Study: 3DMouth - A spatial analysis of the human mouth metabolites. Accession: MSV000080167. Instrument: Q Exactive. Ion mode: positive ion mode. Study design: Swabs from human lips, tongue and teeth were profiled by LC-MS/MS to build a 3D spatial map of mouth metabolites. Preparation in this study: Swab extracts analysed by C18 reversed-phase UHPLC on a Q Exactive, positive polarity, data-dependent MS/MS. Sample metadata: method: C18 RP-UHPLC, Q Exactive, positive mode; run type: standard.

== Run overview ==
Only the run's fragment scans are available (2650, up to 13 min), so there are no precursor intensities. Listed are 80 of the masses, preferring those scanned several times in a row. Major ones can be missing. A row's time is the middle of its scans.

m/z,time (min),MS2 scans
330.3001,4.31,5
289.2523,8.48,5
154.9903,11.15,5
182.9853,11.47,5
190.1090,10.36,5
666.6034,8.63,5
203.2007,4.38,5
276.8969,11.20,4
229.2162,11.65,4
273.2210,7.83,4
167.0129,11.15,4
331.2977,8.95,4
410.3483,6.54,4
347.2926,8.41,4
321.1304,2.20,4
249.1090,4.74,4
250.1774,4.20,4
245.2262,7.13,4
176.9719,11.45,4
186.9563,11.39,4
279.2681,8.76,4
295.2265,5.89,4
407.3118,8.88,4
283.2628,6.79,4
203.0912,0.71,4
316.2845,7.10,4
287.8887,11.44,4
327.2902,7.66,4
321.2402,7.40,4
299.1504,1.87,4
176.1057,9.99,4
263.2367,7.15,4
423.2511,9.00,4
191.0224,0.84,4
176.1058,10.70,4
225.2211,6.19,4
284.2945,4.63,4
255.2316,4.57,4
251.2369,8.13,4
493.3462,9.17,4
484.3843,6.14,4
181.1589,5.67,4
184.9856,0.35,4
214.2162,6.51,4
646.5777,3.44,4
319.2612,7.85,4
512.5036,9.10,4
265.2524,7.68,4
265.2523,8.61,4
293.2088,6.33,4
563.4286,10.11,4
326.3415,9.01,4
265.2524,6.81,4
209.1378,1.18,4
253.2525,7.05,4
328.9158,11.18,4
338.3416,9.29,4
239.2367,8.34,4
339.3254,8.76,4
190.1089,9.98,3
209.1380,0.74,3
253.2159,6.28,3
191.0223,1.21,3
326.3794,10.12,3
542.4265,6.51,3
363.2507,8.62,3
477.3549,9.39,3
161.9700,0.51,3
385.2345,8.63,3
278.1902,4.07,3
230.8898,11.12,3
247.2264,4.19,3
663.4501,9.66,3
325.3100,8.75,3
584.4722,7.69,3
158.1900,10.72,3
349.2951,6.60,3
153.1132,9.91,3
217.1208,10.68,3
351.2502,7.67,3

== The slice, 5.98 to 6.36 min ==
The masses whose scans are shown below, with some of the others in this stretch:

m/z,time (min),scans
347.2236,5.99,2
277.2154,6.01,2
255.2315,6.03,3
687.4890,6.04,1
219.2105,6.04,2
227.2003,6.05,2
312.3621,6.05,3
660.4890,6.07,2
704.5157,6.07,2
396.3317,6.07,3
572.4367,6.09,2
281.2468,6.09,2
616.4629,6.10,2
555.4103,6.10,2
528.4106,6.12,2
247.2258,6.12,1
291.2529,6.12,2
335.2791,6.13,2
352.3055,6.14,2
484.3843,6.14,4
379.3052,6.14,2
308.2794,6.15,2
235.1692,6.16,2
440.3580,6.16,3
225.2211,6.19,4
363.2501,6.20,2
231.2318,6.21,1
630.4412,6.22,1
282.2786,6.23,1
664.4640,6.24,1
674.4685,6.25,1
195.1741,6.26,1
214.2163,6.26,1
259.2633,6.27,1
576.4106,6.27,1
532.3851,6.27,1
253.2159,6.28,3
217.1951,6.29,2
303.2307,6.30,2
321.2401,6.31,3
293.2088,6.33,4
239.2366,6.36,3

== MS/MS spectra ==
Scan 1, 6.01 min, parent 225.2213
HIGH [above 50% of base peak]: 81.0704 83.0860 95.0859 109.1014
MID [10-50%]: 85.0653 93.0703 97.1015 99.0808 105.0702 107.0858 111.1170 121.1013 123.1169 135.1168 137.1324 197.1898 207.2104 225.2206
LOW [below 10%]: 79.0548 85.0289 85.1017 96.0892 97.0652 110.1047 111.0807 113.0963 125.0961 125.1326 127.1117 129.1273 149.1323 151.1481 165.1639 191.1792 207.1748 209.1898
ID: The ion is C15H29O+.
Peaks: 79.0548 = C6H7+; 81.0704 = C6H9+ (loss of C9H20O); 83.0860 = C6H11+ (loss of C9H18O); 85.0653 = C5H9O+ (loss of C10H20); 85.1017 = C6H13+ (loss of C9H16O); 93.0703 = C7H9+; 95.0859 = C7H11+ (loss of C8H18O); 97.0652 = C6H9O+ (loss of C9H20); 97.1015 = C7H13+ (loss of C8H16O); 99.0808 = C6H11O+ (loss of C9H18); 107.0858 = C8H11+; 109.1014 = C8H13+ (loss of C7H16O); 111.1170 = C8H15+ (loss of C7H14O); 113.0963 = C7H13O+ (loss of C8H16); 121.1013 = C9H13+; 127.1117 = C8H15O+ (loss of C7H14); 137.1324 = C10H17+ (loss of C5H12O); 151.1481 = C11H19+ (loss of C4H10O); 165.1639 = C12H21+ (loss of C3H8O); 191.1792 = C14H23+; 197.1898 = C13H25O+ (loss of C2H4); 207.2104 = C15H27+ (loss of H2O); 225.2206 = C15H29O+ precursor

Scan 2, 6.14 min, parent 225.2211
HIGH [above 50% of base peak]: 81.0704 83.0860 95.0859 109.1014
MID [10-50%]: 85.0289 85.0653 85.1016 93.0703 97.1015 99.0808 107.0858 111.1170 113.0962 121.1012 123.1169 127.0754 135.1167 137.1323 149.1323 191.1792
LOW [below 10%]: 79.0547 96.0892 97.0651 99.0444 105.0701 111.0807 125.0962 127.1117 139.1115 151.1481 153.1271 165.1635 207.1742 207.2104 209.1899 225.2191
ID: The ion is C15H29O+.
Peaks: 79.0547 = C6H7+; 81.0704 = C6H9+ (loss of C9H20O); 83.0860 = C6H11+ (loss of C9H18O); 85.0653 = C5H9O+ (loss of C10H20); 85.1016 = C6H13+ (loss of C9H16O); 93.0703 = C7H9+; 95.0859 = C7H11+ (loss of C8H18O); 97.0651 = C6H9O+ (loss of C9H20); 97.1015 = C7H13+ (loss of C8H16O); 99.0808 = C6H11O+ (loss of C9H18); 107.0858 = C8H11+; 109.1014 = C8H13+ (loss of C7H16O); 111.0807 = C7H11O+ (loss of C8H18); 111.1170 = C8H15+ (loss of C7H14O); 113.0962 = C7H13O+ (loss of C8H16); 121.1012 = C9H13+; 125.0962 = C8H13O+ (loss of C7H16); 127.1117 = C8H15O+ (loss of C7H14); 137.1323 = C10H17+ (loss of C5H12O); 139.1115 = C9H15O+ (loss of C6H14); 151.1481 = C11H19+ (loss of C4H10O); 153.1271 = C10H17O+ (loss of C5H12); 165.1635 = C12H21+ (loss of C3H8O); 191.1792 = C14H23+; 207.2104 = C15H27+ (loss of H2O); 209.1899 = C14H25O+ (loss of CH4); 225.2191 = C15H29O+ precursor

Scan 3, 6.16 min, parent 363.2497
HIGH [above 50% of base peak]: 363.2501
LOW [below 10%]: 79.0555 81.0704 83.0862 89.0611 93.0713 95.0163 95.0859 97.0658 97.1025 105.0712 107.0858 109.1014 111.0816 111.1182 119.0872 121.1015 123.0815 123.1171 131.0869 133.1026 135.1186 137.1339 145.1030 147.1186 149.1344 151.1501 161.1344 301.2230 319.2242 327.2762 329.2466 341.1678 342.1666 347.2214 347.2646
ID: Likely formula C20H36O4 ([M+Na]+, ion C20H36NaO4+).

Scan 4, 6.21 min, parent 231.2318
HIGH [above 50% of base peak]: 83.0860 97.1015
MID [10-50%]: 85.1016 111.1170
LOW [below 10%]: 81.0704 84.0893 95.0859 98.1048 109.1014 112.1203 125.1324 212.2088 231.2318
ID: Likely formula C14H30O2 ([M+H]+, ion C14H31O2+).
Peaks: 83.0860 = C6H11+; 85.1016 = C6H13+ (loss of C8H18O2); 95.0859 = C7H11+; 97.1015 = C7H13+; 111.1170 = C8H15+; 125.1324 = C9H17+; 231.2318 = C14H31O2+ precursor

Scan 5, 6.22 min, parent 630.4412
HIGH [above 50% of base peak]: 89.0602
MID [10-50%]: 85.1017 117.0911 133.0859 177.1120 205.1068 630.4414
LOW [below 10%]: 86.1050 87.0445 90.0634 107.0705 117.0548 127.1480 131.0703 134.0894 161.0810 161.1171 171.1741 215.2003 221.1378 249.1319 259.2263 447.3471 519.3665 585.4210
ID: Ranked ion formulas (unconfirmed): C30H64NO12+, score 0.31. By mass alone: 133.0859 C6H13O3+, 127.1480 C9H19+, 117.0911 C6H13O2+, 89.0602 C4H9O2+, 87.0445 C4H7O2+, 85.1017 C6H13+.

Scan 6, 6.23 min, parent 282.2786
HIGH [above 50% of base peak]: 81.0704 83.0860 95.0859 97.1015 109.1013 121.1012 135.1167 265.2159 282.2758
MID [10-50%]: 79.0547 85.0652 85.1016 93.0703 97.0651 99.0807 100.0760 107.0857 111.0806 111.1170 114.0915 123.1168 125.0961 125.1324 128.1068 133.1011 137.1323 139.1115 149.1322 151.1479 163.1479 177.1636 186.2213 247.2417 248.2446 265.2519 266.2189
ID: Tentative: FA 18:1 amide (C18H35NO, [M+H]+). Class: fatty acid amide.
Peaks: 79.0547 = C6H7+; 81.0704 = C6H9+; 83.0860 = C6H11+ (loss of C12H25NO); 85.1016 = C6H13+ (loss of C12H23NO); 93.0703 = C7H9+; 95.0859 = C7H11+ (loss of C11H25NO); 97.1015 = C7H13+ (loss of C11H23NO); 100.0760 = C5H10NO+ (loss of C13H26); 107.0857 = C8H11+; 109.1013 = C8H13+ (loss of C10H23NO); 111.1170 = C8H15+ (loss of C10H21NO); 114.0915 = C6H12NO+ (loss of C12H24); 121.1012 = C9H13+; 125.0961 = C8H13O+ (loss of C10H23N); 128.1068 = C7H14NO+ (loss of C11H22); 135.1167 = C10H15+; 137.1323 = C10H17+ (loss of C8H19NO); 139.1115 = C9H15O+ (loss of C9H21N); 149.1322 = C11H17+; 151.1479 = C11H19+ (loss of C7H17NO); 247.2417 = C18H31+ (loss of H2O + NH3)

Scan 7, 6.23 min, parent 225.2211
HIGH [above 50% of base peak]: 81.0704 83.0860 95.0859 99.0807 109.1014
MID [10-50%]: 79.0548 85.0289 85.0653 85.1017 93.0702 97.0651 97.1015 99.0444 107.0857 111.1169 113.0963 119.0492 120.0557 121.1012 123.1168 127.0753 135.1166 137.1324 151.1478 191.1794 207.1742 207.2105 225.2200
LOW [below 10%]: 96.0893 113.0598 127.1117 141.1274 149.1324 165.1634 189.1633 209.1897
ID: The ion is C15H29O+.
Peaks: 79.0548 = C6H7+; 81.0704 = C6H9+ (loss of C9H20O); 83.0860 = C6H11+ (loss of C9H18O); 85.0653 = C5H9O+ (loss of C10H20); 85.1017 = C6H13+ (loss of C9H16O); 93.0702 = C7H9+; 95.0859 = C7H11+ (loss of C8H18O); 97.0651 = C6H9O+ (loss of C9H20); 97.1015 = C7H13+ (loss of C8H16O); 99.0807 = C6H11O+ (loss of C9H18); 107.0857 = C8H11+; 109.1014 = C8H13+ (loss of C7H16O); 111.1169 = C8H15+ (loss of C7H14O); 113.0963 = C7H13O+ (loss of C8H16); 121.1012 = C9H13+; 127.1117 = C8H15O+ (loss of C7H14); 137.1324 = C10H17+ (loss of C5H12O); 141.1274 = C9H17O+ (loss of C6H12); 151.1478 = C11H19+ (loss of C4H10O); 165.1634 = C12H21+ (loss of C3H8O); 191.1794 = C14H23+; 207.2105 = C15H27+ (loss of H2O); 209.1897 = C14H25O+ (loss of CH4); 225.2200 = C15H29O+ precursor

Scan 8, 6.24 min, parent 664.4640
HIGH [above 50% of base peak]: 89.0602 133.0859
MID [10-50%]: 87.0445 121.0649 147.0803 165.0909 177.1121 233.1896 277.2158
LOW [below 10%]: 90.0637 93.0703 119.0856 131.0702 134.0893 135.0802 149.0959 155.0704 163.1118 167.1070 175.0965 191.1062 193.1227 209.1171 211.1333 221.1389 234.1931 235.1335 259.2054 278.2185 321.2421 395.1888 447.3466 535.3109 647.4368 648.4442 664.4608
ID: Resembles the [M+NH4]+ spectrum of Nonoxynol-9 (CCCCCCCCCc1ccc(OCCOCCOCCOCCOCCOCCOCCOCCOCCO)cc1, m/z 634.4525); the precursor differs by +CH2O. So [M+NH4]+ of C34H62O11. Treat the relationship as a lead only.
Peaks: 87.0445 = C4H7O2+; 89.0602 = C4H9O2+; 93.0703 = C7H9+; 119.0856 = C9H11+; 121.0649 = C8H9O+; 131.0702 = C6H11O3+; 133.0859 = C6H13O3+; 135.0802 = C9H11O+; 147.0803 = C10H11O+; 149.0959 = C10H13O+; 163.1118 = C11H15O+; 165.0909 = C10H13O2+; 175.0965 = C8H15O4+; 177.1121 = C8H17O4+; 191.1062 = C12H15O2+; 193.1227 = C12H17O2+; 209.1171 = C12H17O3+; 211.1333 = C12H19O3+; 221.1389 = C10H21O5+; 277.2158 = C18H29O2+; 321.2421 = C20H33O3+; 647.4368 = C34H63O11+ (loss of NH3); 664.4608 = C34H66NO11+ precursor

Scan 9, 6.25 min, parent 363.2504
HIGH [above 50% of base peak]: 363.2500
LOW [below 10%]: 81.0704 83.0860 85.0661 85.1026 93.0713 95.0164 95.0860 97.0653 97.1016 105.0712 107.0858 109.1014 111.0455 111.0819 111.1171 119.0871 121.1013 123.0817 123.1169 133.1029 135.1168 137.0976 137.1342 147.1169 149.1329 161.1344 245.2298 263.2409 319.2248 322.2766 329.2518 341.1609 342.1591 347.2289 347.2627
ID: Likely formula C20H36O4 ([M+Na]+, ion C20H36NaO4+).
Peaks: 81.0704 = C6H9+; 83.0860 = C6H11+; 95.0860 = C7H11+; 97.0653 = C6H9O+; 97.1016 = C7H13+; 107.0858 = C8H11+; 109.1014 = C8H13+; 111.1171 = C8H15+; 121.1013 = C9H13+; 135.1168 = C10H15+; 147.1169 = C11H15+; 149.1329 = C11H17+; 319.2248 = C18H32NaO3+ (loss of C2H4O); 363.2500 = C20H36NaO4+ precursor

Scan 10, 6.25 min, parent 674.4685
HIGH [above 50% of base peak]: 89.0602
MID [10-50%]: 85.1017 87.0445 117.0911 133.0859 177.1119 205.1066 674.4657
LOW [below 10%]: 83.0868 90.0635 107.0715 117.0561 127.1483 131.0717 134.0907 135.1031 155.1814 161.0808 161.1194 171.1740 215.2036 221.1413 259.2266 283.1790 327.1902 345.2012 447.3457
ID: Likely formula C32H64O13 ([M+NH4]+, ion C32H68NO13+).
Possible structures for C32H64O13 [M+NH4]+ (probability): 7% CCCCCCCCOCCOCCOCCOCCOCCOCCOCCOCCOCCOCCOCCOC(C)=O; 4% CCCCCCOCCOCCOCCOCCOCCOCCOCCOCCOCCOCCOCC(=O)OC(C)(C)C; 4% CCCCCCCCOCCOCCOCCOCCOCCOCCOCCOCCOCCOCCOCCC(=O)OC; 3% CCCCCCCCCC(=O)OCCOCCOCCOCCOCCOCCOCCOCCOCCOCCOCCO; 3% CCCCCCCCCCOCCOCCOCCOCCOCCOCCOCCOCCOCCOCCOCC(=O)O; 79% something else
Peaks: 85.1017 = C6H13+; 87.0445 = C4H7O2+; 89.0602 = C4H9O2+; 117.0911 = C6H13O2+; 127.1483 = C9H19+; 133.0859 = C6H13O3+; 171.1740 = C11H23O+; 177.1119 = C8H17O4+; 205.1066 = C9H17O5+; 259.2266 = C15H31O3+; 674.4657 = C32H68NO13+ precursor

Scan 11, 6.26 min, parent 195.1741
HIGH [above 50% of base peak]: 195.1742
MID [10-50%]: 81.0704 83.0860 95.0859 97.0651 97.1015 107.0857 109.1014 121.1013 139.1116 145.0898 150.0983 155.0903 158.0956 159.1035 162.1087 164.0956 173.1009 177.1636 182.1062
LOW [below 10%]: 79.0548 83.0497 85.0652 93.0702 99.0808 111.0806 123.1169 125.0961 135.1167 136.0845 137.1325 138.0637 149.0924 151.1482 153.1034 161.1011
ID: The ion is C13H23O+.
Peaks: 79.0548 = C6H7+ (loss of C7H16O); 81.0704 = C6H9+ (loss of C7H14O); 83.0497 = C5H7O+ (loss of C8H16); 83.0860 = C6H11+ (loss of C7H12O); 85.0652 = C5H9O+ (loss of C8H14); 93.0702 = C7H9+ (loss of C6H14O); 95.0859 = C7H11+ (loss of C6H12O); 97.0651 = C6H9O+ (loss of C7H14); 97.1015 = C7H13+ (loss of C6H10O); 99.0808 = C6H11O+ (loss of C7H12); 107.0857 = C8H11+ (loss of C5H12O); 109.1014 = C8H13+ (loss of C5H10O); 111.0806 = C7H11O+ (loss of C6H12); 121.1013 = C9H13+ (loss of C4H10O); 125.0961 = C8H13O+ (loss of C5H10); 135.1167 = C10H15+ (loss of C3H8O); 137.1325 = C10H17+ (loss of C3H6O); 139.1116 = C9H15O+ (loss of C4H8); 151.1482 = C11H19+ (loss of C2H4O); 177.1636 = C13H21+ (loss of H2O); 195.1742 = C13H23O+ precursor

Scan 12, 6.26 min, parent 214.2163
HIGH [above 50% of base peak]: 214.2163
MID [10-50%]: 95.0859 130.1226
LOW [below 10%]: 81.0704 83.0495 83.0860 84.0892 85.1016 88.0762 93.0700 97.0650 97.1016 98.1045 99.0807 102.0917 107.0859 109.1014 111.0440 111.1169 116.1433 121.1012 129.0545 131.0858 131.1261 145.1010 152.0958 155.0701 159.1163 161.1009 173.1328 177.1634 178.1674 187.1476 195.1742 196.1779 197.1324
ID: Likely formula C13H27NO ([M+H]+, ion C13H28NO+).
Peaks: 81.0704 = C6H9+; 83.0860 = C6H11+ (loss of C7H17NO); 85.1016 = C6H13+ (loss of C7H15NO); 88.0762 = C4H10NO+ (loss of C9H18); 95.0859 = C7H11+; 97.1016 = C7H13+ (loss of C6H15NO); 102.0917 = C5H12NO+ (loss of C8H16); 109.1014 = C8H13+; 111.1169 = C8H15+ (loss of C5H13NO); 116.1433 = C7H18N+ (loss of C6H10O); 130.1226 = C7H16NO+ (loss of C6H12); 214.2163 = C13H28NO+ precursor

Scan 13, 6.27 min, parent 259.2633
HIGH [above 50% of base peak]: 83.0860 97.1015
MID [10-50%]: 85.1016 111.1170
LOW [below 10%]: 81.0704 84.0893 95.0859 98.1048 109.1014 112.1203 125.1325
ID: Likely formula C16H34O2 ([M+H]+, ion C16H35O2+).
Possible structures for C16H34O2 [M+H]+ (probability): 12% 1,16-Hexadecanediol, OCCCCCCCCCCCCCCCCO; 5% hexadecane-1,15-diol, CC(O)CCCCCCCCCCCCCCO; 4% hexadecane-1,9-diol, CCCCCCCC(O)CCCCCCCCO (in silico); 4% hexadecane-1,12-diol, CCCCC(O)CCCCCCCCCCCO; 3% hexadecane-1,6-diol, CCCCCCCCCCC(O)CCCCCO (in silico); 72% something else
Peaks: 81.0704 = C6H9+; 83.0860 = C6H11+; 85.1016 = C6H13+ (loss of C10H22O2); 97.1015 = C7H13+; 111.1170 = C8H15+; 125.1325 = C9H17+

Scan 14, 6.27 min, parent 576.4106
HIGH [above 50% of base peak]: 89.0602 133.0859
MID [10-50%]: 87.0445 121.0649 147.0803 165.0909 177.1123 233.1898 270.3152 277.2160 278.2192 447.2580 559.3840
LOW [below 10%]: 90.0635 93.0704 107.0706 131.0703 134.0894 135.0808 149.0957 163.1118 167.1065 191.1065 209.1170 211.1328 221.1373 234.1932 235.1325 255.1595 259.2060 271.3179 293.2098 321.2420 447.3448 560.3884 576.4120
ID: The ion is C30H58NO9+.
Peaks: 87.0445 = C4H7O2+; 89.0602 = C4H9O2+; 121.0649 = C8H9O+; 131.0703 = C6H11O3+; 133.0859 = C6H13O3+; 147.0803 = C10H11O+; 149.0957 = C10H13O+; 165.0909 = C10H13O2+; 177.1123 = C8H17O4+; 209.1170 = C12H17O3+; 233.1898 = C16H25O+; 270.3152 = C18H40N+; 277.2160 = C18H29O2+; 447.2580 = C22H39O9+ (loss of C8H19N); 559.3840 = C30H55O9+ (loss of NH3); 576.4120 = C30H58NO9+ precursor

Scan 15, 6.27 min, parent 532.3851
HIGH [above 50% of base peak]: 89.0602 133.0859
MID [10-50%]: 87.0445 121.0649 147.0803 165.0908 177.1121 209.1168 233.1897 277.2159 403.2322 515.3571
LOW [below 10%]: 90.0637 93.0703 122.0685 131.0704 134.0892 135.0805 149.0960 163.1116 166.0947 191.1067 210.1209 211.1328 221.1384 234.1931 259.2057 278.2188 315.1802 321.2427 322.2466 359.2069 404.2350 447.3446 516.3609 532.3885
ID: [M+NH4]+ of C28H50O8, probably CC(C)(C)CC(C)(C)c1ccc(OCCOCCOCCOCCOCCOCCOCCO)cc1. Class: Benzene and substituted derivatives.
Possible structures for C28H50O8 [M+NH4]+ (probability): 75% CC(C)(C)CC(C)(C)c1ccc(OCCOCCOCCOCCOCCOCCOCCO)cc1; 25% something else
Peaks: 87.0445 = C4H7O2+; 93.0703 = C7H9+; 121.0649 = C8H9O+; 147.0803 = C10H11O+; 149.0960 = C10H13O+; 165.0908 = C10H13O2+; 209.1168 = C12H17O3+; 233.1897 = C16H25O+ (piece *CCOc1ccc(C(C)(C)CC(C)(C)C)cc1); 277.2159 = C18H29O2+ (piece *CCOCCOc1ccc(C(C)(C)CC(C)(C)C)cc1); 315.1802 = C16H27O6+; 403.2322 = C20H35O8+ (piece *c1ccc(OCCOCCOCCOCCOCCOCCOCCO)cc1); 515.3571 = C28H51O8+ (loss of NH3); 532.3885 = C28H54NO8+ precursor

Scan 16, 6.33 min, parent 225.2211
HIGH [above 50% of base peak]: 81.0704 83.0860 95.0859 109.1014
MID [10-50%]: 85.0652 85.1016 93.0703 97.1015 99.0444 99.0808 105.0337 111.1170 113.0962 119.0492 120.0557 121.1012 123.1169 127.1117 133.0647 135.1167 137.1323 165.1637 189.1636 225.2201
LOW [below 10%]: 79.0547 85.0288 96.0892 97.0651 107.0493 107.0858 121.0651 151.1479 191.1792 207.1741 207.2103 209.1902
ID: The ion is C15H29O+.
Peaks: 79.0547 = C6H7+; 81.0704 = C6H9+ (loss of C9H20O); 83.0860 = C6H11+ (loss of C9H18O); 85.0652 = C5H9O+ (loss of C10H20); 85.1016 = C6H13+ (loss of C9H16O); 93.0703 = C7H9+; 95.0859 = C7H11+ (loss of C8H18O); 97.0651 = C6H9O+ (loss of C9H20); 97.1015 = C7H13+ (loss of C8H16O); 99.0808 = C6H11O+ (loss of C9H18); 107.0858 = C8H11+; 109.1014 = C8H13+ (loss of C7H16O); 111.1170 = C8H15+ (loss of C7H14O); 113.0962 = C7H13O+ (loss of C8H16); 121.1012 = C9H13+; 127.1117 = C8H15O+ (loss of C7H14); 137.1323 = C10H17+ (loss of C5H12O); 151.1479 = C11H19+ (loss of C4H10O); 165.1637 = C12H21+ (loss of C3H8O); 191.1792 = C14H23+; 207.2103 = C15H27+ (loss of H2O); 209.1902 = C14H25O+ (loss of CH4); 225.2201 = C15H29O+ precursor

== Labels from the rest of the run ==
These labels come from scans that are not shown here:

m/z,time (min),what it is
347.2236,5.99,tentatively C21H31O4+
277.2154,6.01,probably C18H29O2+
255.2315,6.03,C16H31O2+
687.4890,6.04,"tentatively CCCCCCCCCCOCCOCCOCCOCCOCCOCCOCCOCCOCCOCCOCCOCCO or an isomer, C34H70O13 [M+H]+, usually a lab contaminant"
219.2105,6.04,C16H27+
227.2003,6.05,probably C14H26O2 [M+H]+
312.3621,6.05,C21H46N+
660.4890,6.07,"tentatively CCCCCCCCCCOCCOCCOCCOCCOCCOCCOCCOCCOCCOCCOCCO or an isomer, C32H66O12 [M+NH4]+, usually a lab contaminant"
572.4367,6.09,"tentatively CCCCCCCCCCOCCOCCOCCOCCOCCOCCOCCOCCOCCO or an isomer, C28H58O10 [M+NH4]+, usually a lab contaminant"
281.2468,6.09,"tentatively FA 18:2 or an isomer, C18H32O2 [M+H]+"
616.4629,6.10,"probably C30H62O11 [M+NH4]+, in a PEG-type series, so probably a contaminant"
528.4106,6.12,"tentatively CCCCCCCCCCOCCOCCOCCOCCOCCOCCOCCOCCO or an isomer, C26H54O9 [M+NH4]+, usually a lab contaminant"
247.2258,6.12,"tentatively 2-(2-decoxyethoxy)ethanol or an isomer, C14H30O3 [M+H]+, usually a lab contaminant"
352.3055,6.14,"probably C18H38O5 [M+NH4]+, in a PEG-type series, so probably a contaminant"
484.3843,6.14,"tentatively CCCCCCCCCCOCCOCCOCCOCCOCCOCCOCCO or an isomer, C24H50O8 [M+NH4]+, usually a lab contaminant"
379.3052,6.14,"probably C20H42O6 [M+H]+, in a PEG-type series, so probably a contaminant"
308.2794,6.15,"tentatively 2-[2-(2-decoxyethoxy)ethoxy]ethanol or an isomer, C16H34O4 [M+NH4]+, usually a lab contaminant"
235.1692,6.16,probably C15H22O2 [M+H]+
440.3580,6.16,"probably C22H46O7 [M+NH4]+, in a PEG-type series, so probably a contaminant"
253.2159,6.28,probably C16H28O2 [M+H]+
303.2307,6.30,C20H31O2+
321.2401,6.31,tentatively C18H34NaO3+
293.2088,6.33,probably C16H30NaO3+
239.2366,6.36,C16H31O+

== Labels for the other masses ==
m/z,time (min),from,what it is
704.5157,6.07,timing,"probably [M+NH4]+ of the molecule that gives 687.4890 (C34H70O13), usually a lab contaminant"
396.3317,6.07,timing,"probably [M+NH4]+ of the molecule that gives 379.3052 (C20H42O6), in a PEG-type series, so probably a contaminant"
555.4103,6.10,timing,"probably [M+H]+ of the molecule that gives 572.4367 (tentatively CCCCCCCCCCOCCOCCOCCOCCOCCOCCOCCOCCOCCO or an isomer), usually a lab contaminant"
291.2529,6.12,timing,"probably [M+H]+ of the molecule that gives 308.2794 (tentatively 2-[2-(2-decoxyethoxy)ethoxy]ethanol or an isomer), usually a lab contaminant"
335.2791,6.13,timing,"probably [M+H]+ of the molecule that gives 352.3055 (C18H38O5), in a PEG-type series, so probably a contaminant"
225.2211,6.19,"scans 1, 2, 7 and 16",C15H29O+
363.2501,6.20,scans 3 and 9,probably C20H36O4 [M+Na]+
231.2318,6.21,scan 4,probably C14H30O2 [M+H]+
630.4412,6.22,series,"probably an ethoxylated polymer, in a series 44.026 Da apart in neutral mass"
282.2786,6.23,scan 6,"tentatively FA 18:1 amide or an isomer, C18H35NO [M+H]+, usually a lab contaminant"
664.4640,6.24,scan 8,probably C34H62O11 [M+NH4]+
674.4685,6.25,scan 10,"probably C32H64O13 [M+NH4]+, in a PEG-type series, so probably a contaminant"
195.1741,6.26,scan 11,C13H23O+
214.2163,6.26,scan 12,probably C13H27NO [M+H]+
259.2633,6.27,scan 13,probably C16H34O2 [M+H]+
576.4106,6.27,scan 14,C30H58NO9+
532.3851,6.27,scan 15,"likely CC(C)(C)CC(C)(C)c1ccc(OCCOCCOCCOCCOCCOCCOCCO)cc1, C28H50O8 [M+NH4]+, usually a lab contaminant"
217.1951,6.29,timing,probably [M+H-2H2O]+ of the molecule that gives 253.2159 (C16H28O2)

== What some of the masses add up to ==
- At 6.04 min, 2 masses probably come from one molecule, tentatively CCCCCCCCCCOCCOCCOCCOCCOCCOCCOCCOCCOCCOCCOCCOCCO or an isomer (C34H70O13), usually a lab contaminant: 687.4890 [M+H]+ and 704.5157 [M+NH4]+.
- At 6.09 min, 2 masses probably come from one molecule, tentatively CCCCCCCCCCOCCOCCOCCOCCOCCOCCOCCOCCOCCO or an isomer (C28H58O10), usually a lab contaminant: 572.4367 [M+NH4]+ and 555.4103 [M+H]+.
- At 6.14 min, 2 masses probably come from one molecule, C18H38O5, in a PEG-type series, so probably a contaminant: 352.3055 [M+NH4]+ and 335.2791 [M+H]+.
- At 6.14 min, 2 masses probably come from one molecule, C20H42O6, in a PEG-type series, so probably a contaminant: 379.3052 [M+H]+ and 396.3317 [M+NH4]+.
- At 6.15 min, 2 masses probably come from one molecule, tentatively 2-[2-(2-decoxyethoxy)ethoxy]ethanol or an isomer (C16H34O4), usually a lab contaminant: 308.2794 [M+NH4]+ and 291.2529 [M+H]+.
- At 6.28 min, 2 masses probably come from one molecule, C16H28O2: 253.2159 [M+H]+ and 217.1951 [M+H-2H2O]+.